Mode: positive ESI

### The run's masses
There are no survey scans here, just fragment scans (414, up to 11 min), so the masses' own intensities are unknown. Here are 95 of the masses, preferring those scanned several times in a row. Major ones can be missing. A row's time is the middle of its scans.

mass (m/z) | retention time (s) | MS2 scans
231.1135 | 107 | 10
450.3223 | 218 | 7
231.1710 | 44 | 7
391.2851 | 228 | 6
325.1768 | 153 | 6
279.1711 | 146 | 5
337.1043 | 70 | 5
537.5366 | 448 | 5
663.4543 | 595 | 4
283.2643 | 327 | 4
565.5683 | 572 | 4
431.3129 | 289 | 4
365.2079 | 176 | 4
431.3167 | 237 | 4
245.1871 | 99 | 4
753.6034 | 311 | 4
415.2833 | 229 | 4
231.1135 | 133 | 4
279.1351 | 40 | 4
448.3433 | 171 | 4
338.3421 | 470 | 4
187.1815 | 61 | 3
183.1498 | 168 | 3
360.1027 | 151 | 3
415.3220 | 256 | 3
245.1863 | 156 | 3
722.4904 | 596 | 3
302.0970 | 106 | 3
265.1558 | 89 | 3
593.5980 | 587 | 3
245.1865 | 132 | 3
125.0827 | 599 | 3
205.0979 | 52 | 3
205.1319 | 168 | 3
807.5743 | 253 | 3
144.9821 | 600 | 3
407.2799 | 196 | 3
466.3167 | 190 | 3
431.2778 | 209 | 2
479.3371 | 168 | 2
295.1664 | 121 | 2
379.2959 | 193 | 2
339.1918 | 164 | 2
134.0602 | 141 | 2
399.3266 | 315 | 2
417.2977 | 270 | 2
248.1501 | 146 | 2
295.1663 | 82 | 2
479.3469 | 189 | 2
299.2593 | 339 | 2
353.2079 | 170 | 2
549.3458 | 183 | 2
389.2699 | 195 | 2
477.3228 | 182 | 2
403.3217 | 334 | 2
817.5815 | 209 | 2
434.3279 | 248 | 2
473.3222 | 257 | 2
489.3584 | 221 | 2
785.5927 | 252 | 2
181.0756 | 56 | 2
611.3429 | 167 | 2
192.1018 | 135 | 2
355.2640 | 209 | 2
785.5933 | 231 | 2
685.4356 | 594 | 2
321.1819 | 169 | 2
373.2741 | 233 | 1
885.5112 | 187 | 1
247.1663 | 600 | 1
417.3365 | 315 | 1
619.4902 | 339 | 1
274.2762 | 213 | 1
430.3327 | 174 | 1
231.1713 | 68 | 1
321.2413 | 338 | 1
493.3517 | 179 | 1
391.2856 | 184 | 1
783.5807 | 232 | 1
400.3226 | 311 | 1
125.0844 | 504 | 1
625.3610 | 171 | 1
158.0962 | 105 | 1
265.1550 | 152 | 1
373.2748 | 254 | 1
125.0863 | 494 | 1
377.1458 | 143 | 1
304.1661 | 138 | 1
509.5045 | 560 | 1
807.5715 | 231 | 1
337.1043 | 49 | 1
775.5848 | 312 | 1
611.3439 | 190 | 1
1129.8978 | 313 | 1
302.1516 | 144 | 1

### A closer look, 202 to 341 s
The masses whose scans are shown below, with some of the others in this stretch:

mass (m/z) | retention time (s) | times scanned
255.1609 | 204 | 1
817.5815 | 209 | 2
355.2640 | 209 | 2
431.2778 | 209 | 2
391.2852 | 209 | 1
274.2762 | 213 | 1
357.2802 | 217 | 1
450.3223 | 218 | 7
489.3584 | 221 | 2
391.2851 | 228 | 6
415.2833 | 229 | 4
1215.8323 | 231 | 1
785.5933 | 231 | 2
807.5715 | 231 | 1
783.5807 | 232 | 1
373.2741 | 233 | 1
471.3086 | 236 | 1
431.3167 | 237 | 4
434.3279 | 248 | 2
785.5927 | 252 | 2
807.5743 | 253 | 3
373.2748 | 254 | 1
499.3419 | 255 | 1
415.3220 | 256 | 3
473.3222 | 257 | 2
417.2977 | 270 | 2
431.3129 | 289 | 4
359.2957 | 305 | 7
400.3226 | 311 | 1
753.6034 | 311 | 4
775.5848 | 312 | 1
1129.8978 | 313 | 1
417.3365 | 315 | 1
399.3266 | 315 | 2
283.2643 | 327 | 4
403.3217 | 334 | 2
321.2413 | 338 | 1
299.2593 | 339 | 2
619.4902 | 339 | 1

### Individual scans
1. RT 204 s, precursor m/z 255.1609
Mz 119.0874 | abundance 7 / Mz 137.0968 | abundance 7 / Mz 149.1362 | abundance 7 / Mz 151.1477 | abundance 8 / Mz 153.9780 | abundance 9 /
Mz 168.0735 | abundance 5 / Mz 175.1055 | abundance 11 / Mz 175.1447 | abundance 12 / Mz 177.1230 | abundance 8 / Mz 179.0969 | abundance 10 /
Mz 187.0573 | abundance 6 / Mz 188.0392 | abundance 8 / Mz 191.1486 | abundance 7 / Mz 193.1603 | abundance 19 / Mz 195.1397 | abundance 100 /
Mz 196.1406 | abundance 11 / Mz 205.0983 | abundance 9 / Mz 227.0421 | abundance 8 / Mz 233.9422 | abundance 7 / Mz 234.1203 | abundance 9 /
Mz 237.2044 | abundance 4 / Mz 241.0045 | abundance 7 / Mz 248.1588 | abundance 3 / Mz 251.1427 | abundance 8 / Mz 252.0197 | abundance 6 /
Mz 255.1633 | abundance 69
Losses from the precursor: C2H4O2 to 195.1397. Fragments with one fitting formula: 151.1477 C11H19+, 137.0968 C9H13O+. No confident formula. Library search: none.

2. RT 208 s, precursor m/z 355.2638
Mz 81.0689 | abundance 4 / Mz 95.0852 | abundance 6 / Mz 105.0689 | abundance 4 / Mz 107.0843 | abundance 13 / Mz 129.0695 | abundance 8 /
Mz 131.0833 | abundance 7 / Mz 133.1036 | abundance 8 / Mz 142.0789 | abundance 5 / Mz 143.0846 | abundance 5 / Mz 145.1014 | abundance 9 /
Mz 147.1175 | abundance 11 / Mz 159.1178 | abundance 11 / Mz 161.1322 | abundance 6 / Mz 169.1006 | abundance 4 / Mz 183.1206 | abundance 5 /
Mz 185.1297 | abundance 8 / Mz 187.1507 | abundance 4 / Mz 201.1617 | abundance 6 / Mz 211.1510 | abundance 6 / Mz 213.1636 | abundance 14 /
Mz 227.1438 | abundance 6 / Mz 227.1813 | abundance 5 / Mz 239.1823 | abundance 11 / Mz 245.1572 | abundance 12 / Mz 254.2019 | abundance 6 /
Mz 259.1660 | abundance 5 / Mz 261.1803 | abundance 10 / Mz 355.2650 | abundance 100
The ion is C24H35O2+.

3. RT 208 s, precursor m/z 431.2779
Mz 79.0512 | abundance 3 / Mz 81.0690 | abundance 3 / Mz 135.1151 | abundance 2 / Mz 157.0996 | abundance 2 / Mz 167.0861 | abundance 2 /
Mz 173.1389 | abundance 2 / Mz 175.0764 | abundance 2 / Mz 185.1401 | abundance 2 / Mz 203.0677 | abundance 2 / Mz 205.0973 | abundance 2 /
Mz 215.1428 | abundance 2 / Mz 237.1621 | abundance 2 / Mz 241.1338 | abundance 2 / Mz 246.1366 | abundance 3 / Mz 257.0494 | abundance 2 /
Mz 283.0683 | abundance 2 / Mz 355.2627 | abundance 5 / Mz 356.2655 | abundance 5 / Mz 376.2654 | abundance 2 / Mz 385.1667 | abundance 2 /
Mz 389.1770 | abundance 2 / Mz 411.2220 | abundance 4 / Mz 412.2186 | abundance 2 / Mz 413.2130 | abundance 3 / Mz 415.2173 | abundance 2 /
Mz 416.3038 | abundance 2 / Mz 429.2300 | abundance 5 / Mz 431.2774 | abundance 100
Tentative composition C24H40NaO5+. This ion alone may not settle the call.

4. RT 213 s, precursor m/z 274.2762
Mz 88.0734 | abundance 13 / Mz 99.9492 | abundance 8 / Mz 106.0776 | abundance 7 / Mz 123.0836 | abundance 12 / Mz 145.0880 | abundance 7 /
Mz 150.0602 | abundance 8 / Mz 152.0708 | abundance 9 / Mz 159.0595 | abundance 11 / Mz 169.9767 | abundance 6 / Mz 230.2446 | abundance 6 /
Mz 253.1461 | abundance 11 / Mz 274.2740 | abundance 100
Tentative composition C16H36NO2+. This scan alone may not settle the call.

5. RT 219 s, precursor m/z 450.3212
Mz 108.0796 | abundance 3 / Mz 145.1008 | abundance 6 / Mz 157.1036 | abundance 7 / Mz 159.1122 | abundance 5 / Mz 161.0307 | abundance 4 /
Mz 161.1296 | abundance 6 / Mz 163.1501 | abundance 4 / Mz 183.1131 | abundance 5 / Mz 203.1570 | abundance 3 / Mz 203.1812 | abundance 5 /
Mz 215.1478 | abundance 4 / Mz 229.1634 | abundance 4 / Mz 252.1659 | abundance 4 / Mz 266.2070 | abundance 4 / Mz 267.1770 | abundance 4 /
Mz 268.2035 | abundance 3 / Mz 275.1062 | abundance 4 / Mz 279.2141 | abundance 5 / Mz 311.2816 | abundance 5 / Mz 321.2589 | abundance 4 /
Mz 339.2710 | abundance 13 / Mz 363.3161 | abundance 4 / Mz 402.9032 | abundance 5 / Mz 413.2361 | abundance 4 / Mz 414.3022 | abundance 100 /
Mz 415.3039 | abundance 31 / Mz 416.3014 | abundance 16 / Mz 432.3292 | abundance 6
[M+H]+ of C26H43NO5: Glycoursodeoxycholic acid, CC(CCC(=O)NCC(=O)O)C1CCC2C3C(O)CC4CC(O)CCC4(C)C3CCC12C, or an isomer much like it. Class: Steroids and steroid derivatives. This scan alone may not settle the call.
Peak assignments: 145.1008 C11H13+ | 414.3022 C26H40NO3+

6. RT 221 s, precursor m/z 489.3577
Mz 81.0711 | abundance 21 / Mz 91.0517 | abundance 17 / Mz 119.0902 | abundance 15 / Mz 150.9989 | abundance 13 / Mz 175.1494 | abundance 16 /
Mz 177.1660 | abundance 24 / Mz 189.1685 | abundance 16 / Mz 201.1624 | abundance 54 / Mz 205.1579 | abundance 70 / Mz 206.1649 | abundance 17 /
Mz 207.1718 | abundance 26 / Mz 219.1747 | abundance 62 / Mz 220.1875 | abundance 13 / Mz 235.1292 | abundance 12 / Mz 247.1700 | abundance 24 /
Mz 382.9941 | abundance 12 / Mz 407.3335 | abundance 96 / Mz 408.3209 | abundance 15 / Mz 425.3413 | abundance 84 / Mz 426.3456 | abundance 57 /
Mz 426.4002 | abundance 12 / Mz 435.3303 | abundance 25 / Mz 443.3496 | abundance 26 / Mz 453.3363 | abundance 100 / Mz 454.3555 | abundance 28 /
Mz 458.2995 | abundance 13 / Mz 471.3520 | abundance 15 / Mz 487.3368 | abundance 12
Likely formula C30H48O5 ([M+H]+, ion C30H49O5+).

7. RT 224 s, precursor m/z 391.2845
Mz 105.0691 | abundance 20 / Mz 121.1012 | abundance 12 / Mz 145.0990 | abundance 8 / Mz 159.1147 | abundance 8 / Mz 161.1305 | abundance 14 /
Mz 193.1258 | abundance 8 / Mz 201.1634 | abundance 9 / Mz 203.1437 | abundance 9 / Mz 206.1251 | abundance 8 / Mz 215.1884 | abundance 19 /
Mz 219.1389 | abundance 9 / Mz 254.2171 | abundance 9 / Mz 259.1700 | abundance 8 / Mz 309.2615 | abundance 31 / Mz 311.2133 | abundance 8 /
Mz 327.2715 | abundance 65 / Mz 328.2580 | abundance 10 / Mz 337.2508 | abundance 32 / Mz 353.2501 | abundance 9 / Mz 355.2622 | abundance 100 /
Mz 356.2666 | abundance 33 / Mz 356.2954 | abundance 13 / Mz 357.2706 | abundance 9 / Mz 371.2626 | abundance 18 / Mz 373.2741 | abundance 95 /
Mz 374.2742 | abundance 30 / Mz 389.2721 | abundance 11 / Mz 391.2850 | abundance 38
The ion is C24H39O4+. This scan alone may not settle the call.
Peak assignments: 105.0691 C8H9+ | 121.1012 C9H13+ | 201.1634 C15H21+ | 203.1437 C14H19O+ | 219.1389 C14H19O2+ | 259.1700 C17H23O2+ | 337.2508 C24H33O+ | 355.2622 C24H35O2+ | 373.2741 C24H37O3+ | 391.2850 C24H39O4+ precursor

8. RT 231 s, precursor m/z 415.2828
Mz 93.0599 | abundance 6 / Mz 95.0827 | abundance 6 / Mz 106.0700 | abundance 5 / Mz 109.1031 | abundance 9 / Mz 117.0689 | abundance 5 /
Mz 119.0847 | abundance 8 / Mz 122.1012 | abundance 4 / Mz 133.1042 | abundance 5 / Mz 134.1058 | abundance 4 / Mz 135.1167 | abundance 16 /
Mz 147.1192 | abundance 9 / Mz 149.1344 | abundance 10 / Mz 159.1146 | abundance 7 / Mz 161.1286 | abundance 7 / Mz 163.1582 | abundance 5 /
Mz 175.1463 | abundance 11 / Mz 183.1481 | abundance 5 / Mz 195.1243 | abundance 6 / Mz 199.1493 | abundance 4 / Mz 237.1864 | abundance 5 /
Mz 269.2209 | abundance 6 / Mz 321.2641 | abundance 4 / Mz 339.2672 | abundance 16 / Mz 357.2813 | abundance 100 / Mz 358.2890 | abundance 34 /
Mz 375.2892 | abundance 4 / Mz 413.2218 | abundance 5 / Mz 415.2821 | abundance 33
The ion is C24H40NaO4+. This scan alone may not settle the call.

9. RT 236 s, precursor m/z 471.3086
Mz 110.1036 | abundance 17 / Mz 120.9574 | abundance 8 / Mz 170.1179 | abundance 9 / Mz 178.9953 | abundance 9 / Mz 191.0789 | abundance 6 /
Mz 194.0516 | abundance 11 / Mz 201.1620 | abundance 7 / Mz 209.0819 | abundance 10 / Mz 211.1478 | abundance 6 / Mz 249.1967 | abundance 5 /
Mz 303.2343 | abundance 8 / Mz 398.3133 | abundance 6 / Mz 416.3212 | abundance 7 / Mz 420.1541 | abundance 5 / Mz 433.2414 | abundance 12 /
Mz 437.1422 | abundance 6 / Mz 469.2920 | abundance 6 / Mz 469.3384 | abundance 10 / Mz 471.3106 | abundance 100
The ion is C27H44NaO5+. This ion alone may not settle the call.

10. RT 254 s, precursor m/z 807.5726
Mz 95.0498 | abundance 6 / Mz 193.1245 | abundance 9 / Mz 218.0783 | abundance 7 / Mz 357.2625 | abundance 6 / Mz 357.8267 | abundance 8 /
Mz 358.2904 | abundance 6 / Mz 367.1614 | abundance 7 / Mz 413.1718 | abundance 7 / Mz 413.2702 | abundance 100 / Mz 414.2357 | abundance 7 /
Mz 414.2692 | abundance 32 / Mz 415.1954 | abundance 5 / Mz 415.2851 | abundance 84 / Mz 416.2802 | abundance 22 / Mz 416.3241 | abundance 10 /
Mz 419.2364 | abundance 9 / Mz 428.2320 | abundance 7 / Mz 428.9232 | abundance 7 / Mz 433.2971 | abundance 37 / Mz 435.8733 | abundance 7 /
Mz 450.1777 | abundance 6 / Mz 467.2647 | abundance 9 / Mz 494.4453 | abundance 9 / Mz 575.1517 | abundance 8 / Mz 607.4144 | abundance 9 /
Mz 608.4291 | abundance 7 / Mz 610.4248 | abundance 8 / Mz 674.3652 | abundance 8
Tentative composition C48H80NaO8+.
Peak assignments: 95.0498 C6H7O+ | 413.2702 C26H37O4+ | 415.2851 C26H39O4+ | 433.2971 C26H41O5+ | 467.2647 C25H39O8+ | 607.4144 C33H60NaO8+

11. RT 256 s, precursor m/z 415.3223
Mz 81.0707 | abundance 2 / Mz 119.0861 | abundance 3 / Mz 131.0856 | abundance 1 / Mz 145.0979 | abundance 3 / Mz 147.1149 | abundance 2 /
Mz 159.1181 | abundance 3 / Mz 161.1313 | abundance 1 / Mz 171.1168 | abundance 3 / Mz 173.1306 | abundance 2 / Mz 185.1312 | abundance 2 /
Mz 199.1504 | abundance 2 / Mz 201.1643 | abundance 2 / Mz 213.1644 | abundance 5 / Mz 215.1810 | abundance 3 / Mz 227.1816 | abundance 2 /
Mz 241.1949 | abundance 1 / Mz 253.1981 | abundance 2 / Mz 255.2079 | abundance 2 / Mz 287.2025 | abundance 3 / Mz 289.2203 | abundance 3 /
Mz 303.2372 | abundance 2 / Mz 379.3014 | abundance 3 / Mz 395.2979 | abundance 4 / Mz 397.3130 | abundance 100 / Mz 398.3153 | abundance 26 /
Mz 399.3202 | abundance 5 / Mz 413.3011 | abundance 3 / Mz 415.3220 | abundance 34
The ion is C27H43O3+. This scan alone may not settle the call.

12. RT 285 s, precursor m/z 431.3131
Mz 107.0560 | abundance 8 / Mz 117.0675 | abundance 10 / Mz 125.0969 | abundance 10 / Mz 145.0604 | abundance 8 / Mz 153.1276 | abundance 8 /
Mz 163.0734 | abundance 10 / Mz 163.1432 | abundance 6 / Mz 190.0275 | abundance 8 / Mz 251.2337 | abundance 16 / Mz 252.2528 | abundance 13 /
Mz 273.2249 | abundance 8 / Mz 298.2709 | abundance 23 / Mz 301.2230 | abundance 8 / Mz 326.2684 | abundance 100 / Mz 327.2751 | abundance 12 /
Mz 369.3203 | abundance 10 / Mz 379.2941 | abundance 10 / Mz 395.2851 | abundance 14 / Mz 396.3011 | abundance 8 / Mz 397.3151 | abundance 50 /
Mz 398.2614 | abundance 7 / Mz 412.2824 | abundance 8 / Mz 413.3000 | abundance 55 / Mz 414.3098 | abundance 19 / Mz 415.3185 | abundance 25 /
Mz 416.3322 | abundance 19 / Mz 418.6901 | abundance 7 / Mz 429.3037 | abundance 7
Tentative composition C27H43O4+. This scan alone may not settle the call. Much of the strong signal is not assigned to this ion.

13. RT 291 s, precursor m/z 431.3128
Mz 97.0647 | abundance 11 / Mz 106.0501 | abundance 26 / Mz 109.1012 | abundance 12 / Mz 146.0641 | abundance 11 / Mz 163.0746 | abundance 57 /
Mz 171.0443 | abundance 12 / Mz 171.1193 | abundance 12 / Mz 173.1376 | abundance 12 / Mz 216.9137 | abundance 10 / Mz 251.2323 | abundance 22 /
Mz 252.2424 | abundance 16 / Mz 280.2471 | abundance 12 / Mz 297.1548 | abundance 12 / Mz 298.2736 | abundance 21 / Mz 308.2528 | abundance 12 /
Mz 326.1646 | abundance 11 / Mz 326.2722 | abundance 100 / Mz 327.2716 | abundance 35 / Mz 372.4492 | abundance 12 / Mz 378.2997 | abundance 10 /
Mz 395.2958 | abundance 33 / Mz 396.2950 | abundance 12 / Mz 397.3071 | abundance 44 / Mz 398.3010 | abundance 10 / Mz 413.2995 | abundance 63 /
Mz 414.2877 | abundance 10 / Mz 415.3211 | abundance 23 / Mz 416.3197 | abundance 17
Fragments with one fitting formula: 109.1012 C8H13+, 106.0501 C3H8NO3+. No confident formula. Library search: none.

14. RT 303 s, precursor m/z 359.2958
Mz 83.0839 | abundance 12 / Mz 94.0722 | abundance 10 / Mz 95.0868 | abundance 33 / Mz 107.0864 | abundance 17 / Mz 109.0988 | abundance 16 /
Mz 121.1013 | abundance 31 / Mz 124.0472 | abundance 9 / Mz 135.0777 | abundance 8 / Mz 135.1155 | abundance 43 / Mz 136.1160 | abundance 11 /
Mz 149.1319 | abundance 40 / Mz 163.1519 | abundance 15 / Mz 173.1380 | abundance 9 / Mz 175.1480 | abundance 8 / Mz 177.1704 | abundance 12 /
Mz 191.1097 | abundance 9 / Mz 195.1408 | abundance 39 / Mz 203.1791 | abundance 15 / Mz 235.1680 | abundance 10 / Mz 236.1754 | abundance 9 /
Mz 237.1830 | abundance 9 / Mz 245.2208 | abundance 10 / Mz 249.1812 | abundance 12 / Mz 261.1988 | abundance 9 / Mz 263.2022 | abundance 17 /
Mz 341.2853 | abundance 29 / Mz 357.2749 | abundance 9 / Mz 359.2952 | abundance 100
The ion is C24H39O2+. This scan alone may not settle the call.

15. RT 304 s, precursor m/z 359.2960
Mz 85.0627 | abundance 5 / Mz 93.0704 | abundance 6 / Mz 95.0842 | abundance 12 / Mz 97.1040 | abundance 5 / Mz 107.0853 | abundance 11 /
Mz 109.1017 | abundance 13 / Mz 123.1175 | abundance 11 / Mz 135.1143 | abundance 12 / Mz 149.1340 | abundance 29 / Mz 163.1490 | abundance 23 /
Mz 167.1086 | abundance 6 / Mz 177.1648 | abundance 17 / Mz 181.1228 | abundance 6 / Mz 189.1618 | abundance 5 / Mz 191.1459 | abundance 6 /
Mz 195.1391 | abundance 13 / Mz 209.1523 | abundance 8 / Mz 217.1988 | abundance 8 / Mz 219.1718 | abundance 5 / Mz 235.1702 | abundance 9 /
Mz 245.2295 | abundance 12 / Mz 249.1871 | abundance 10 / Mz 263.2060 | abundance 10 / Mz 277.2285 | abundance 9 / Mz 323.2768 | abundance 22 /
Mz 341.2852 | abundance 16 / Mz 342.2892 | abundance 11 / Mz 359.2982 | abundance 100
Losses from the precursor: H2O to 341.2852. Fragments with one fitting formula: 163.1490 C12H19+, 123.1175 C9H15+, 109.1017 C8H13+, 107.0853 C8H11+, 93.0704 C7H9+. No confident formula. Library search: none.

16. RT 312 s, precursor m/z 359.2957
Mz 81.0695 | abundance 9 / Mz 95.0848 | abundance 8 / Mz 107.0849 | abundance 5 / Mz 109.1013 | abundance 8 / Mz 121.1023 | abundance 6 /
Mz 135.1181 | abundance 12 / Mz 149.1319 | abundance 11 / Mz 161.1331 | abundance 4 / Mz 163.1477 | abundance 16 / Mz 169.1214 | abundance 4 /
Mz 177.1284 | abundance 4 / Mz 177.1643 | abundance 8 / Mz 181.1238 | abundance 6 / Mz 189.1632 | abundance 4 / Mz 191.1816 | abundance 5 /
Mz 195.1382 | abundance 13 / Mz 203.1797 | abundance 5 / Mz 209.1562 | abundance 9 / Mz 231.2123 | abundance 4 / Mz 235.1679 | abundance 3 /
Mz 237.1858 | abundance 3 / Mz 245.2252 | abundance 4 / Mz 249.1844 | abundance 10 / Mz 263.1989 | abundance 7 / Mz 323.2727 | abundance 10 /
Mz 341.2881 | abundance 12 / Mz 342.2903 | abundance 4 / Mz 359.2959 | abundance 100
Tentatively Lithocholic acid, CC(CCC(=O)O)C1CCC2C3CCC4CC(O)CCC4(C)C3CCC12C (C24H40O3, [M+H-H2O]+).
Peak assignments: 81.0695 C6H9+ | 95.0848 C7H11+ | 107.0849 C8H11+ | 109.1013 C8H13+ | 149.1319 C11H17+ | 161.1331 C12H17+ | 163.1477 C12H19+ | 169.1214 C10H17O2+ | 177.1284 C12H17O+ | 177.1643 C13H21+ | 189.1632 C14H21+ | 195.1382 C12H19O2+ | 203.1797 C15H23+ | 235.1679 C15H23O2+ | 237.1858 C15H25O2+ | 245.2252 C18H29+ | 249.1844 C16H25O2+ | 263.1989 C17H27O2+ | 323.2727 C24H35+ | 359.2959 C24H39O2+ precursor
Candidates for C24H40O3 [M+H-H2O]+, with the chance of each: 0.52 Lithocholic acid, CC(CCC(=O)O)C1CCC2C3CCC4CC(O)CCC4(C)C3CCC12C | 0.04 CC(CCC(=O)O)C1CCC2C3CCC4(O)CCCCC4(C)C3CCC12C | 0.04 CC(CCC(=O)O)C1CCC2C3CCC4CCCC(O)C4(C)C3CCC12C | 0.40 other

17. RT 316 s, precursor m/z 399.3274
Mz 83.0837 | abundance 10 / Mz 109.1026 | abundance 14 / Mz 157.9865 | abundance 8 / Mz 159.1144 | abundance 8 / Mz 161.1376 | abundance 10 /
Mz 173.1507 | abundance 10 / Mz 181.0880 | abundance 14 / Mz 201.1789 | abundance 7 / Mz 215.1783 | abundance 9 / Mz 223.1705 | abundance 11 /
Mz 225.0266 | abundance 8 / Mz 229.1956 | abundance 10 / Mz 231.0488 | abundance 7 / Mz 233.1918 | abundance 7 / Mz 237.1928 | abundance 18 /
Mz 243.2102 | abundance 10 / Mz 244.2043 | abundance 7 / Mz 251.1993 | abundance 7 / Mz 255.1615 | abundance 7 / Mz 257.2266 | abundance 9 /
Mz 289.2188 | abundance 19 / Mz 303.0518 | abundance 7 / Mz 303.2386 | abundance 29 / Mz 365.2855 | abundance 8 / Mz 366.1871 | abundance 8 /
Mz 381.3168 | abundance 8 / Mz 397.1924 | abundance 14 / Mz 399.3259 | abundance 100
The ion is C27H43O2+. This scan alone may not settle the call.

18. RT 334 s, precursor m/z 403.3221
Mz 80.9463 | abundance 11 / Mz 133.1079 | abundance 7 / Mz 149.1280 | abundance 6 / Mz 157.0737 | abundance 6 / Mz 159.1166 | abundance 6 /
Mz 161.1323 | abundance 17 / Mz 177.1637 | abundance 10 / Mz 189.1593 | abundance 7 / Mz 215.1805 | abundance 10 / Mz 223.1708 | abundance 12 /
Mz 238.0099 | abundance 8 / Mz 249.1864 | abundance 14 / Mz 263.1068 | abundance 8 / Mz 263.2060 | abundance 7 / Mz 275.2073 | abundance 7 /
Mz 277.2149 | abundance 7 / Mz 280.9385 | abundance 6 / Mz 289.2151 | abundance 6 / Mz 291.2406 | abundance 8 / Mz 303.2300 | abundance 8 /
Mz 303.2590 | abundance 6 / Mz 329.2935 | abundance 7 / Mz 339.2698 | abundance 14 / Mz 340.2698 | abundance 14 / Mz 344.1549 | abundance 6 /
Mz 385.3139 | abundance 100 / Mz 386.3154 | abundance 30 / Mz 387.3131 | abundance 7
The ion is C26H43O3+.

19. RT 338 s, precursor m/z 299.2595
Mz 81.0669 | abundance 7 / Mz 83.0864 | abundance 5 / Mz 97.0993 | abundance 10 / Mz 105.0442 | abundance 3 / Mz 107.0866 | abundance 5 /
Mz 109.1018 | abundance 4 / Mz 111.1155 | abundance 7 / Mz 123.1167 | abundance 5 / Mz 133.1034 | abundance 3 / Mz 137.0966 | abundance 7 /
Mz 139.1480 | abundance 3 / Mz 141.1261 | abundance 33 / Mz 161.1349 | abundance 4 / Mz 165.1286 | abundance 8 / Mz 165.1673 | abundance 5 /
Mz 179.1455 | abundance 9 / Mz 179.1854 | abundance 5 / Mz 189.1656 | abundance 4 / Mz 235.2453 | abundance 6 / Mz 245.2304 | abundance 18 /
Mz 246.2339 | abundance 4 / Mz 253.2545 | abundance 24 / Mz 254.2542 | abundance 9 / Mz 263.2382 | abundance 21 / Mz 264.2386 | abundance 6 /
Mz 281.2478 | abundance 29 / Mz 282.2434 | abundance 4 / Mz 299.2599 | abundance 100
The ion is C18H35O3+. This scan alone may not settle the call.

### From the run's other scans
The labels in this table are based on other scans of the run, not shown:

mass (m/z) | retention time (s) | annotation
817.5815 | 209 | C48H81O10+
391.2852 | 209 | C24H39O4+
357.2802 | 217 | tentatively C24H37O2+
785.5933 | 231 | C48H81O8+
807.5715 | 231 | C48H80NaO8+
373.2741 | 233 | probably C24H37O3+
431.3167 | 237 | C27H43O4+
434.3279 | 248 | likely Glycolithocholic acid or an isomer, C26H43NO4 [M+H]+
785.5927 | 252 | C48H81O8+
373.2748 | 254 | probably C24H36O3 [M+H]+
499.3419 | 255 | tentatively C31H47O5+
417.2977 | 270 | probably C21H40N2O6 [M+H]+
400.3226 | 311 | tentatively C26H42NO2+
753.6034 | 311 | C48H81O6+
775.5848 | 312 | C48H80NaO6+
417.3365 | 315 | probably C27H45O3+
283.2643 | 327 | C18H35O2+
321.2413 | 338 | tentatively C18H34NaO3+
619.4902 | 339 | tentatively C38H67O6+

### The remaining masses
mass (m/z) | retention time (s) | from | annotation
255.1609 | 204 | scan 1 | unlabelled
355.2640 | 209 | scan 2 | probably C24H35O2+
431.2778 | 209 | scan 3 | tentatively C24H40NaO5+
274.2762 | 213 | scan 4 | tentatively C16H36NO2+
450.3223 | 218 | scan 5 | likely Glycoursodeoxycholic acid or an isomer, C26H43NO5 [M+H]+
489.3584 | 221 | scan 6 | probably C30H48O5 [M+H]+
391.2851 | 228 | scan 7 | probably C24H39O4+
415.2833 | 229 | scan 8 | probably C24H40NaO4+
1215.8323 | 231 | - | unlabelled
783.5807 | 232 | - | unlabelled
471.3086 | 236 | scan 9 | probably C27H44NaO5+
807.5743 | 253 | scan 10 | tentatively C48H80NaO8+
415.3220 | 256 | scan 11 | probably C27H43O3+
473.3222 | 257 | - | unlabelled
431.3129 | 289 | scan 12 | tentatively C27H43O4+ (the spectrum may be mixed)
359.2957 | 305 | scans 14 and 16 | tentatively Lithocholic acid, C24H40O3 [M+H-H2O]+
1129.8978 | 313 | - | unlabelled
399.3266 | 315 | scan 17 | probably C27H43O2+
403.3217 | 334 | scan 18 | probably C26H43O3+
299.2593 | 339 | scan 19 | probably C18H35O3+